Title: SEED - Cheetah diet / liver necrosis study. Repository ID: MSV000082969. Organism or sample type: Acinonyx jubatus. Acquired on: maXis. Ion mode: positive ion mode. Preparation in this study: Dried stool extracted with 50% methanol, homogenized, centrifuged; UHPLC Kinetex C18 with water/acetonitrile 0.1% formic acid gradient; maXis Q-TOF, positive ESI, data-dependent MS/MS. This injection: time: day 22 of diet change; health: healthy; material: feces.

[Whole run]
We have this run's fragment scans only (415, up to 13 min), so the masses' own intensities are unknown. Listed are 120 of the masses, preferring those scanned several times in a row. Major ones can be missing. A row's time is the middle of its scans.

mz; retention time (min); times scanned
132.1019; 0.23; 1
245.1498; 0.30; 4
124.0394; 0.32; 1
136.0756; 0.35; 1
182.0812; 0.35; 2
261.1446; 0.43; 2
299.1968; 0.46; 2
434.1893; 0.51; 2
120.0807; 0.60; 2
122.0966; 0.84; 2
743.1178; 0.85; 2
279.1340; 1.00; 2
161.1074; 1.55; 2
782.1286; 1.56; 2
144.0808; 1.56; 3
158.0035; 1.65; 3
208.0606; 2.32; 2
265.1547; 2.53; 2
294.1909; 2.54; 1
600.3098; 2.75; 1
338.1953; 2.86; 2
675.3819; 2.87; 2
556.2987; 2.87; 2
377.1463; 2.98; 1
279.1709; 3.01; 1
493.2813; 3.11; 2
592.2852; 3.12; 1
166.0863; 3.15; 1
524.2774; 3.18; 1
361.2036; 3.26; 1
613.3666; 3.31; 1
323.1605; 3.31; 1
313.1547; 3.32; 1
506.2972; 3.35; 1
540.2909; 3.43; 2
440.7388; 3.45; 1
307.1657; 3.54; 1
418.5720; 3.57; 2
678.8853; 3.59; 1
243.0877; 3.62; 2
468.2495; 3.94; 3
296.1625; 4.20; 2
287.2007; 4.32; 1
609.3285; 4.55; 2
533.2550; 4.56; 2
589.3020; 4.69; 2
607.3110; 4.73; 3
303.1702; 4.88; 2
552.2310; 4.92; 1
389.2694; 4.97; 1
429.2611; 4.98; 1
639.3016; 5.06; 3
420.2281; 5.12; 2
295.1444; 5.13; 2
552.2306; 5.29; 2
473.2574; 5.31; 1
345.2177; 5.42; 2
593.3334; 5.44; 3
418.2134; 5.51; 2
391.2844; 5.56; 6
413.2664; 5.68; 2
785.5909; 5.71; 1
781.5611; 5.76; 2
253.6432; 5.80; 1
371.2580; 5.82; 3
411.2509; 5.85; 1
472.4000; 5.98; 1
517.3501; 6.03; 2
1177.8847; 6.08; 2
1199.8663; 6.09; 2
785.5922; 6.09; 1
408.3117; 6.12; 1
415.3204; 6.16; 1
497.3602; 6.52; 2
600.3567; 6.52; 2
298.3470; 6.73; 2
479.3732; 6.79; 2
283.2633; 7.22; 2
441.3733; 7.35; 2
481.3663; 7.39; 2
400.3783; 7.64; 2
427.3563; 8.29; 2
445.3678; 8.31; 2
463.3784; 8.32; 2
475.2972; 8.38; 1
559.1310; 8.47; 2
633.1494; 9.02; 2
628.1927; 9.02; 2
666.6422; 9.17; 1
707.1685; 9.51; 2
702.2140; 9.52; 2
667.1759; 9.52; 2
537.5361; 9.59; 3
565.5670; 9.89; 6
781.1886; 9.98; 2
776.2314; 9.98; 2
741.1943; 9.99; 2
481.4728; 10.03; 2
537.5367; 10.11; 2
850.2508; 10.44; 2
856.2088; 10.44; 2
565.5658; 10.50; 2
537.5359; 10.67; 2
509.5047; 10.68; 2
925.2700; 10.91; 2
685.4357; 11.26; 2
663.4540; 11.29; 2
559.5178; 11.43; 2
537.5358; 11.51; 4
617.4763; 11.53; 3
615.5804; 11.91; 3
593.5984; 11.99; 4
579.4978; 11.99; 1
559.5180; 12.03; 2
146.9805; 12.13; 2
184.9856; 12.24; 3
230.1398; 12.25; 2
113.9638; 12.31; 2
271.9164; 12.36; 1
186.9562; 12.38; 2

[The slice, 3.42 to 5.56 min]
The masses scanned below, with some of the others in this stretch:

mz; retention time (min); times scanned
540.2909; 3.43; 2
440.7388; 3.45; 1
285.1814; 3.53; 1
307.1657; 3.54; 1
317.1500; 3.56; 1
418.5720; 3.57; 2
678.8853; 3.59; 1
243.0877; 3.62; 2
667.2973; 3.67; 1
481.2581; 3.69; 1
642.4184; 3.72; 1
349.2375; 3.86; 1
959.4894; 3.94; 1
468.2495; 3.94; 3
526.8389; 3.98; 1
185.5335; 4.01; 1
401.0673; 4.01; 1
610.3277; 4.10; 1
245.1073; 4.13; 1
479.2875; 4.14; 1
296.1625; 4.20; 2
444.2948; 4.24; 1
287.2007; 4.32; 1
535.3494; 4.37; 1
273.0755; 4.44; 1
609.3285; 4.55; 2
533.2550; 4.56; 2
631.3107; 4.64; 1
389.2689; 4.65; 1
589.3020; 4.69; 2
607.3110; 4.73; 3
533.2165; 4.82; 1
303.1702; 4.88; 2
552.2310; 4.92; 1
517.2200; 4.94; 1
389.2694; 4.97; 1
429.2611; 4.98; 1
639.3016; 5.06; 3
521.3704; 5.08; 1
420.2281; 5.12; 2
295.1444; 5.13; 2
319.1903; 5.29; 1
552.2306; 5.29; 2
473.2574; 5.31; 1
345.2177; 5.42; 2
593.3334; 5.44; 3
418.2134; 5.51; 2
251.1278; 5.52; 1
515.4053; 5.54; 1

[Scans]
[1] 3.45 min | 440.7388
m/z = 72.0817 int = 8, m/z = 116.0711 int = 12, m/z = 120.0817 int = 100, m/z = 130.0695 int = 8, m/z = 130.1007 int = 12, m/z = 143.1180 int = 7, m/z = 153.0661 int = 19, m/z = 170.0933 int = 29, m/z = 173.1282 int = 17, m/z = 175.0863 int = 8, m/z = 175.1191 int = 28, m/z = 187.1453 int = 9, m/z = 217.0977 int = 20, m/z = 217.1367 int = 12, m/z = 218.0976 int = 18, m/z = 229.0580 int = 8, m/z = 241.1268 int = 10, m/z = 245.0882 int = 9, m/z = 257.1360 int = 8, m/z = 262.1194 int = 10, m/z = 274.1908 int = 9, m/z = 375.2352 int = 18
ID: Fragments with one fitting formula: 153.0661 C7H9N2O2+, 143.1180 C7H15N2O+, 116.0711 C5H10NO2+. No confident formula. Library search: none.

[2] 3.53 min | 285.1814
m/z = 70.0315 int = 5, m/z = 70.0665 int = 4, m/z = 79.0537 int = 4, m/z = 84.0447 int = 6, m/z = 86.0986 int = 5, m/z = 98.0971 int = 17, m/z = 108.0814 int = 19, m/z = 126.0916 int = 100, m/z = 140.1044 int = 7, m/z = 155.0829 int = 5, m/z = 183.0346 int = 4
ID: C14H25N2O4+; most likely C14H24N2O4 as [M+H]+. No structure assigned. Confidence 0.81. Class: Carboxylic acids and derivatives.
Peak assignments:
  79.0537 = C6H7+
  84.0447 = C4H6NO+
  98.0971 = C6H12N+
  108.0814 = C7H10N+
  126.0916 = C7H12NO+

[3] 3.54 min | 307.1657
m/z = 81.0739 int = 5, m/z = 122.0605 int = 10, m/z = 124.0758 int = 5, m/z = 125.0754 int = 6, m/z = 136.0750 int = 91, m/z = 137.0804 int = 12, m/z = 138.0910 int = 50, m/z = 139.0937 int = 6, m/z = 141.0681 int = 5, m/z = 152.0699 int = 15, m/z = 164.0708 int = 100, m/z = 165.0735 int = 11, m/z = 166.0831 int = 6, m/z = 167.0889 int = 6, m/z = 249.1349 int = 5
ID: Ion formula C16H23N2O4+; adduct and structure open. This scan alone may not settle the call. Confidence 0.97.
Peak assignments:
  122.0605 = C7H8NO+
  124.0758 = C7H10NO+
  136.0750 = C8H10NO+
  138.0910 = C8H12NO+
  152.0699 = C8H10NO2+
  164.0708 = C9H10NO2+

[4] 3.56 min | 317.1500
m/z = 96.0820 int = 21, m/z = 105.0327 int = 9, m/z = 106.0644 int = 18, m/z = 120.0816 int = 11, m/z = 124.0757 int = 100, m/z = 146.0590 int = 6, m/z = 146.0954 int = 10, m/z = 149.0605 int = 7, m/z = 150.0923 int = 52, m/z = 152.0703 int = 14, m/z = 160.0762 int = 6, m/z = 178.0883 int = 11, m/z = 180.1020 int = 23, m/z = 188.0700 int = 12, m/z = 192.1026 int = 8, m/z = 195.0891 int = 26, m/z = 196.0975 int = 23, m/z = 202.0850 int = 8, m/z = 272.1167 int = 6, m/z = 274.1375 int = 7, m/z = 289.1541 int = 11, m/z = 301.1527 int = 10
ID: C17H21N2O4+; most likely C17H20N2O4 as [M+H]+. No structure assigned. Confidence 0.86. Class: Carboxylic acids and derivatives. This scan alone may not settle the call.
Peak assignments:
  105.0327 = C7H5O+
  106.0644 = C7H8N+
  120.0816 = C8H10N+
  124.0757 = C7H10NO+
  149.0605 = C9H9O2+
  150.0923 = C9H12NO+
  152.0703 = C8H10NO2+
  160.0762 = C10H10NO+
  180.1020 = C10H14NO2+
  188.0700 = C11H10NO2+
  192.1026 = C11H14NO2+
  195.0891 = C10H13NO3+•
  196.0975 = C10H14NO3+
  289.1541 = C16H21N2O3+

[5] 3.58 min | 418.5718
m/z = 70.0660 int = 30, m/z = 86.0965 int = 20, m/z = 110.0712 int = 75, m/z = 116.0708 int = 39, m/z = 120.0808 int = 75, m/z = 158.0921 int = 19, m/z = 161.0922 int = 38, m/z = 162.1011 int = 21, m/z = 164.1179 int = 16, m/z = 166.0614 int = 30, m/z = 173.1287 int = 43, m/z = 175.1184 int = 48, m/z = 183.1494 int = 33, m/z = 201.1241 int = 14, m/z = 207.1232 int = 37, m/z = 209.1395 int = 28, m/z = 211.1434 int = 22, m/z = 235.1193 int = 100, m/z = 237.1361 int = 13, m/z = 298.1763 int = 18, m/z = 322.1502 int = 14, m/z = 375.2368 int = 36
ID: Fragments with one fitting formula: 173.1287 C8H17N2O2+, 164.1179 C9H14N3+, 161.0922 C6H13N2O3+, 158.0921 C6H12N3O2+, 120.0808 C8H10N+, 116.0708 C5H10NO2+, 110.0712 C5H8N3+, 86.0965 C5H12N+. No confident formula. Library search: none.

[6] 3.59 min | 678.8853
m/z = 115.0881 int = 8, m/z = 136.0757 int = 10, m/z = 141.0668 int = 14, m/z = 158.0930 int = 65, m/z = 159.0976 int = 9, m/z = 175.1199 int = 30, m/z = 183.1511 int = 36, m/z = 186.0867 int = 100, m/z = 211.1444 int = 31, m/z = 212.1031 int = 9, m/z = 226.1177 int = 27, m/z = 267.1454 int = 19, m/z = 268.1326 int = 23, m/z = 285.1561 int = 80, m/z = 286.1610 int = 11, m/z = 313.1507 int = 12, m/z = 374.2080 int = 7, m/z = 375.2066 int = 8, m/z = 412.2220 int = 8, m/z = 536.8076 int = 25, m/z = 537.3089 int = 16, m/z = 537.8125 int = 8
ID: Fragments with one fitting formula: 136.0757 C8H10NO+. No confident formula. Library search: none.

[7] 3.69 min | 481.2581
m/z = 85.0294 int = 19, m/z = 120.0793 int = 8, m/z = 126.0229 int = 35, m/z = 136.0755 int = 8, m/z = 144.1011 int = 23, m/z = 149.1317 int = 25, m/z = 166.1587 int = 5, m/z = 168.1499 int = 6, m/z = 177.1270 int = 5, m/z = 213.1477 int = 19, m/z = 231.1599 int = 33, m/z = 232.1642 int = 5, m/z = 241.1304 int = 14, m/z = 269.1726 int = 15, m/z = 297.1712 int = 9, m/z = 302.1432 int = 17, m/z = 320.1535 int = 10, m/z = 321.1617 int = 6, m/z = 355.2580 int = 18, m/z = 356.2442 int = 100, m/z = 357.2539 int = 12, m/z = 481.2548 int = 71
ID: Fragments with one fitting formula: 166.1587 C11H20N+. No confident formula. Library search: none.

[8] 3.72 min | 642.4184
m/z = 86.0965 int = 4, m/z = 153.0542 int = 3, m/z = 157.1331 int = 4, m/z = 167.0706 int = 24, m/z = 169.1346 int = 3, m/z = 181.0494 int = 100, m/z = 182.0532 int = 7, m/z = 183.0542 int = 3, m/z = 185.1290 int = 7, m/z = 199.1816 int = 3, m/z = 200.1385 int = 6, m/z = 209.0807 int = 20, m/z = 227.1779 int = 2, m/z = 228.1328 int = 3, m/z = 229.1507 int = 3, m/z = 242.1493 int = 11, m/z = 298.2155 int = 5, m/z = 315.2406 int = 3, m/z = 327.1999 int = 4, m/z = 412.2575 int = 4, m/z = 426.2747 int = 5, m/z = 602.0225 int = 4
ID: C30H56N7O8+; most likely C30H55N7O8 as [M+H]+. No structure assigned. This scan alone may not settle the call. Confidence 0.85.
Peak assignments:
  86.0965 = C5H12N+
  157.1331 = C8H17N2O+
  167.0706 = C9H11O3+
  181.0494 = C9H9O4+
  185.1290 = C9H17N2O2+
  209.0807 = C11H13O4+
  242.1493 = C11H20N3O3+
  327.1999 = C10H27N6O6+

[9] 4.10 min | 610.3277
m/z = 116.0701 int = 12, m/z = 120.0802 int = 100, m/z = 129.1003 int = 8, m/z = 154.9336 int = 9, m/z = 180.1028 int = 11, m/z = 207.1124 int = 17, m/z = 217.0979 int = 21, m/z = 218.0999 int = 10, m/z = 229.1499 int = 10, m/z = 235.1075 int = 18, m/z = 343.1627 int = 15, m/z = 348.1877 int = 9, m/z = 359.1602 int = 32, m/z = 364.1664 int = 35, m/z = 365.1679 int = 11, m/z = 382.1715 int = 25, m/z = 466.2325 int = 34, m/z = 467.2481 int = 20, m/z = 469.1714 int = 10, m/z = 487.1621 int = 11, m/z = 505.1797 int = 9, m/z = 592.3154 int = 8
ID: Fragments with one fitting formula: 120.0802 C8H10N+, 116.0701 C5H10NO2+. No confident formula. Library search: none.

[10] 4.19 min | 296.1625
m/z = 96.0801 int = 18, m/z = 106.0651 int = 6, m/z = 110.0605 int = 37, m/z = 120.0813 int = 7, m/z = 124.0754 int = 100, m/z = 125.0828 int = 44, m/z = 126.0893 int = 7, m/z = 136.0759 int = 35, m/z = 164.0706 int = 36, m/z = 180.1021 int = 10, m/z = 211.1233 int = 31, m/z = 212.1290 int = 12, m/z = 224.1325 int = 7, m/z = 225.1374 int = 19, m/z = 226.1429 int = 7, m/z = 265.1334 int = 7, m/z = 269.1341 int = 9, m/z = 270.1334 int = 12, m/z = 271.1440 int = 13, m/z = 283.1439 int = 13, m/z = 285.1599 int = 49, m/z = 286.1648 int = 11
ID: Fragments with one fitting formula: 136.0759 C8H10NO+, 120.0813 C8H10N+, 110.0605 C6H8NO+, 106.0651 C7H8N+. No confident formula. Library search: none.

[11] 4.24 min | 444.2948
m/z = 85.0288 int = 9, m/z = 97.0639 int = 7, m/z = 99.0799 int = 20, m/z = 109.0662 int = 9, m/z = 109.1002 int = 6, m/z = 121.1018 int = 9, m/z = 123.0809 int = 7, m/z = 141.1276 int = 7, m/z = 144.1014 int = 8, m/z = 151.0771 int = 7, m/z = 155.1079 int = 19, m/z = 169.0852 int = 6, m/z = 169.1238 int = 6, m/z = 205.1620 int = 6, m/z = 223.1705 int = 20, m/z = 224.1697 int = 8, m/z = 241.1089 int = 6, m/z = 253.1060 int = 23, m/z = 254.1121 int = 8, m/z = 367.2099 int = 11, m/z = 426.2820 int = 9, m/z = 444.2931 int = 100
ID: Fragments with one fitting formula: 141.1276 C9H17O+, 123.0809 C8H11O+, 121.1018 C9H13+, 85.0288 C4H5O2+. No confident formula. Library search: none.

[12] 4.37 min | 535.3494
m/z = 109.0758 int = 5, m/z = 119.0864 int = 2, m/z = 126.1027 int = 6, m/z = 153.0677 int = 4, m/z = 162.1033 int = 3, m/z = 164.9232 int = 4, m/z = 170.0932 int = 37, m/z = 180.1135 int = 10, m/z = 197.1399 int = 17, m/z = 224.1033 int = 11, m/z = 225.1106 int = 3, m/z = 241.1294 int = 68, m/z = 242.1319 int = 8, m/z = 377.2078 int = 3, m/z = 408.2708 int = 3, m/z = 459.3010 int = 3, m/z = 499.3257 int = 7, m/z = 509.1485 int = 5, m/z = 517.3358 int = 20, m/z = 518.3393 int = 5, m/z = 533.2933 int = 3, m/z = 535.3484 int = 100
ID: C28H47N4O6+; most likely C28H46N4O6 as [M+H]+. No structure assigned. Confidence 0.72.
Candidates for C28H46N4O6 [M+H]+, with the chance of each:
  Cn1cncc1CC(NC(=O)CCNC(=O)CCCCCCCC=CCCCCCCCC(=O)O)C(=O)O (in silico) (11%)
  none of these (89%)
Peak assignments:
  109.0758 = C6H9N2+
  126.1027 = C6H12N3+
  170.0932 = C7H12N3O2+
  180.1135 = C9H14N3O+
  197.1399 = C9H17N4O+
  224.1033 = C10H14N3O3+
  241.1294 = C10H17N4O3+
  377.2078 = C20H29N2O5+
  535.3484 = C28H47N4O6+ precursor

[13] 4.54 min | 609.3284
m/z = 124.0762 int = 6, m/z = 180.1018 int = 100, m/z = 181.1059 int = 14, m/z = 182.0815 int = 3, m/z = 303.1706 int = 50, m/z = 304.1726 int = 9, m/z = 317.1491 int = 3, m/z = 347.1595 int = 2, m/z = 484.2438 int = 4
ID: C33H45N4O7+; most likely C33H44N4O7 as [M+H]+. No structure assigned. Confidence 0.87. Class: Tetrapyrroles and derivatives.
Peak assignments:
  124.0762 = C7H10NO+
  180.1018 = C10H14NO2+
  303.1706 = C17H23N2O3+
  484.2438 = C26H34N3O6+

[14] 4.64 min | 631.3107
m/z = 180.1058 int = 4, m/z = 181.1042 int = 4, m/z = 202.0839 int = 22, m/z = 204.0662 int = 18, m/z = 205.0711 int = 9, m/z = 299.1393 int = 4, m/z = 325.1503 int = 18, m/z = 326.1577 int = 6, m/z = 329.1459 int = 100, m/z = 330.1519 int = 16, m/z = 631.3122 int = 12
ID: Best ion formula, uncertain: C33H44N4NaO7+. Confidence 0.51.
Candidates for C33H44N4O7 [M+Na]+, with the chance of each:
  CCC1=C(C)C(Cc2[nH]c(Cc3[nH]c(CC4NC(=O)C(C)=C4CCO)c(C)c3CCC(=O)O)c(CCC(=O)O)c2C)NC1=O (25%)
  none of these (75%)
Peak assignments:
  202.0839 = C10H13NNaO2+
  204.0662 = C11H10NO3+
  205.0711 = C8H13O6+
  299.1393 = C17H19N2O3+
  325.1503 = C14H21N4O5+
  326.1577 = C14H25NNaO6+
  329.1459 = C13H21N4O6+
  631.3122 = C33H44N4NaO7+ precursor

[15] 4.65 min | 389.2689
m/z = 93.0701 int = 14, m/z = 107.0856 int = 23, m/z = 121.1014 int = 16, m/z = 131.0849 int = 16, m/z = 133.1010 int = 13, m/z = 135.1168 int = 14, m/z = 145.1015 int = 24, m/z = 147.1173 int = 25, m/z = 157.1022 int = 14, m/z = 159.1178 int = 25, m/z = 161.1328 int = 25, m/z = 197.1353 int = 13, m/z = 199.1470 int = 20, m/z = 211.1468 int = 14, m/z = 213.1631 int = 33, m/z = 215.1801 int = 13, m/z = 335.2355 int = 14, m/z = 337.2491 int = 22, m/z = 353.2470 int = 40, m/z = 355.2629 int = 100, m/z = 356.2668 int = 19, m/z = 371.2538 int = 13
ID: Ion formula C24H37O4+; adduct and structure open. Confidence 1.00. Class: Steroids and steroid derivatives.
Peak assignments:
  93.0701 = C7H9+
  107.0856 = C8H11+
  121.1014 = C9H13+
  131.0849 = C10H11+
  133.1010 = C10H13+
  135.1168 = C10H15+
  145.1015 = C11H13+
  147.1173 = C11H15+
  157.1022 = C12H13+
  159.1178 = C12H15+
  161.1328 = C12H17+
  213.1631 = C16H21+
  215.1801 = C16H23+
  353.2470 = C24H33O2+

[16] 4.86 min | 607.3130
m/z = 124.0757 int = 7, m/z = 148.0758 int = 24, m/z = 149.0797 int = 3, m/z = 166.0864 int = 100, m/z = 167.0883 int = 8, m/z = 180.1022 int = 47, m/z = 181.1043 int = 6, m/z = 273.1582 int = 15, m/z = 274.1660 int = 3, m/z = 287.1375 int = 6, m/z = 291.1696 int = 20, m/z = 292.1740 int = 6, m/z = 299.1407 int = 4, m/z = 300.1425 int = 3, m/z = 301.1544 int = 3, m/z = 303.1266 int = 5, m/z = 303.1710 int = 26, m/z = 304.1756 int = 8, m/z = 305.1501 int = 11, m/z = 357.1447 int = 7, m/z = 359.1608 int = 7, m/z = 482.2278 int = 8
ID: C33H43N4O7+; most likely C33H42N4O7 as [M+H]+. No structure assigned. Confidence 0.71.
Peak assignments:
  124.0757 = C7H10NO+
  148.0758 = C9H10NO+
  166.0864 = C9H12NO2+
  180.1022 = C10H14NO2+
  291.1696 = C16H23N2O3+
  303.1710 = C17H23N2O3+
  305.1501 = C16H21N2O4+
  357.1447 = C19H21N2O5+
  359.1608 = C19H23N2O5+
  482.2278 = C26H32N3O6+

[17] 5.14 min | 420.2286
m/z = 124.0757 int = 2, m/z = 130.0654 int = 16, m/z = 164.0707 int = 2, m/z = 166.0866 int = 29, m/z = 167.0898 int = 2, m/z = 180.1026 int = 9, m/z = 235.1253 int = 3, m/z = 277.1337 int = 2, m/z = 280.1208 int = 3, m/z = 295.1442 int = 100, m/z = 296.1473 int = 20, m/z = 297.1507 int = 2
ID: Best ion formula, uncertain: C25H30N3O3+. Confidence 0.61.
Peak assignments:
  130.0654 = C9H8N+
  166.0866 = C9H12NO2+
  180.1026 = C10H14NO2+
  295.1442 = C18H19N2O2+

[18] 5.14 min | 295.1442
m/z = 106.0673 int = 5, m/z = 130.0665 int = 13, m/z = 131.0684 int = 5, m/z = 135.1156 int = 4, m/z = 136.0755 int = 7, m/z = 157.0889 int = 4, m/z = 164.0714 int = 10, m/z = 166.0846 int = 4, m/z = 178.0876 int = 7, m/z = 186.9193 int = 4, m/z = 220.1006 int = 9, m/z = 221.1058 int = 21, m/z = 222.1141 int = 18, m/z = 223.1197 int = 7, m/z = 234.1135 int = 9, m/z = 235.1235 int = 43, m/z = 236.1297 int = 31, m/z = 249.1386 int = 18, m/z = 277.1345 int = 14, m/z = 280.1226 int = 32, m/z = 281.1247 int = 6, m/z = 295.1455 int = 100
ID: Neutral losses: H2O to 277.1345, CH2O2 to 249.1386, C2H4O2 to 235.1235. No confident formula. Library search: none.

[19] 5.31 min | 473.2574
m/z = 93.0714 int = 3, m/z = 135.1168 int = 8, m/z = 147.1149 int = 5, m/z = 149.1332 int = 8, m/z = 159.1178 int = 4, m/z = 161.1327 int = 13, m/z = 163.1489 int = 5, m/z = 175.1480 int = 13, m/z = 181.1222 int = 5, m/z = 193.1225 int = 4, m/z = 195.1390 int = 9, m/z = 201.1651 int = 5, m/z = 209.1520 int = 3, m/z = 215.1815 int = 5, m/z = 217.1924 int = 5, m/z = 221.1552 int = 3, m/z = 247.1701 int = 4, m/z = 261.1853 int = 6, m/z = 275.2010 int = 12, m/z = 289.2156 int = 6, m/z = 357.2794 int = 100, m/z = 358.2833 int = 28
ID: Ion formula C24H41O7S+; adduct and structure open.

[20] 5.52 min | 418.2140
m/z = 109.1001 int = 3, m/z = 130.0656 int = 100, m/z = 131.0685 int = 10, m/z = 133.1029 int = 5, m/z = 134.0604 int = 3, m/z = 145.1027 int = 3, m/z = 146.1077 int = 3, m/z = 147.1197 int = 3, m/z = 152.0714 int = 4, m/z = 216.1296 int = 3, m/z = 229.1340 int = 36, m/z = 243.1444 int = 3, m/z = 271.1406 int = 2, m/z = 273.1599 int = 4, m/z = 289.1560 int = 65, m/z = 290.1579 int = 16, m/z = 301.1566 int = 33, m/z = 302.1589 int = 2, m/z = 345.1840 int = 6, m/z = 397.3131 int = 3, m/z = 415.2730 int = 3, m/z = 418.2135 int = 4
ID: C25H28N3O3+; most likely C25H27N3O3 as [M+H]+. No structure assigned. Confidence 0.88.
Peak assignments:
  130.0656 = C9H8N+
  152.0714 = C8H10NO2+
  229.1340 = C14H17N2O+
  289.1560 = C16H21N2O3+
  301.1566 = C20H19N3+•
  418.2135 = C25H28N3O3+ precursor

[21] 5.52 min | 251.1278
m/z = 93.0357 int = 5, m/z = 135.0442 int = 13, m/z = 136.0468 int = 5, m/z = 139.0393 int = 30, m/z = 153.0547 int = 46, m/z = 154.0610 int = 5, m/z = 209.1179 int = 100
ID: C14H19O4+; most likely C14H18O4 as [M+H]+. No structure assigned. Confidence 0.79.
Peak assignments:
  135.0442 = C8H7O2+
  139.0393 = C7H7O3+
  153.0547 = C8H9O3+
  209.1179 = C12H17O3+

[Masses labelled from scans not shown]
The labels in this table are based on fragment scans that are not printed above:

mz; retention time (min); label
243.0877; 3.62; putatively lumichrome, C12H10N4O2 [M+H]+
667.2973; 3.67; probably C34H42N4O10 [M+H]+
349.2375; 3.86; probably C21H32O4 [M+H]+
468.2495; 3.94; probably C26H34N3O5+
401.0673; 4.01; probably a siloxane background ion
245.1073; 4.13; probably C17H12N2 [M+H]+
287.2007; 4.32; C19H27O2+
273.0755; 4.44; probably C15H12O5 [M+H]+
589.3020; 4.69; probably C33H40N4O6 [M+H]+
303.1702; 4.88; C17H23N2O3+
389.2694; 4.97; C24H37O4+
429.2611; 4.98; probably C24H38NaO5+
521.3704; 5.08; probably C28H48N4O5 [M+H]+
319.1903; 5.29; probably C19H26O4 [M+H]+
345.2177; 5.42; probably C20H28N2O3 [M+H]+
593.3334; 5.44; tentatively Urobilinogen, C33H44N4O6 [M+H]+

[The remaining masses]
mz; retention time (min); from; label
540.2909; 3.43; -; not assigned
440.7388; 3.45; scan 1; not assigned
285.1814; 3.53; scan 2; probably C14H24N2O4 [M+H]+
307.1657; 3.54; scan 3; probably C16H23N2O4+
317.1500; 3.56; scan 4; probably C17H20N2O4 [M+H]+
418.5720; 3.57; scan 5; not assigned
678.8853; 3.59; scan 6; not assigned
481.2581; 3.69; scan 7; not assigned
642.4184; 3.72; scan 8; probably C30H55N7O8 [M+H]+
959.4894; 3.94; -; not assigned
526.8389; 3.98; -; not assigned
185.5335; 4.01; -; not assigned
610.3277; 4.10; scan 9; not assigned
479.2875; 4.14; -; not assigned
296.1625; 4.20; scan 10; not assigned
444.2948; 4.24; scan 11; not assigned
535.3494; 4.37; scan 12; probably C28H46N4O6 [M+H]+
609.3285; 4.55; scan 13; probably C33H44N4O7 [M+H]+
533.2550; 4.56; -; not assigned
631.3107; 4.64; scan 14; tentatively C33H44N4NaO7+
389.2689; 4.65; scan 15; C24H37O4+
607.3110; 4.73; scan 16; probably C33H42N4O7 [M+H]+
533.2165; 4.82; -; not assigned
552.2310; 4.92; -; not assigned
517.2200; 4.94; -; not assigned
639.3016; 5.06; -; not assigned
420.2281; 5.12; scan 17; tentatively C25H30N3O3+
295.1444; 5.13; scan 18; not assigned
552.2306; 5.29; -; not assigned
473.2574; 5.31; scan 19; probably C24H41O7S+
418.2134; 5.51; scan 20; probably C25H27N3O3 [M+H]+
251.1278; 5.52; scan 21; probably C14H18O4 [M+H]+
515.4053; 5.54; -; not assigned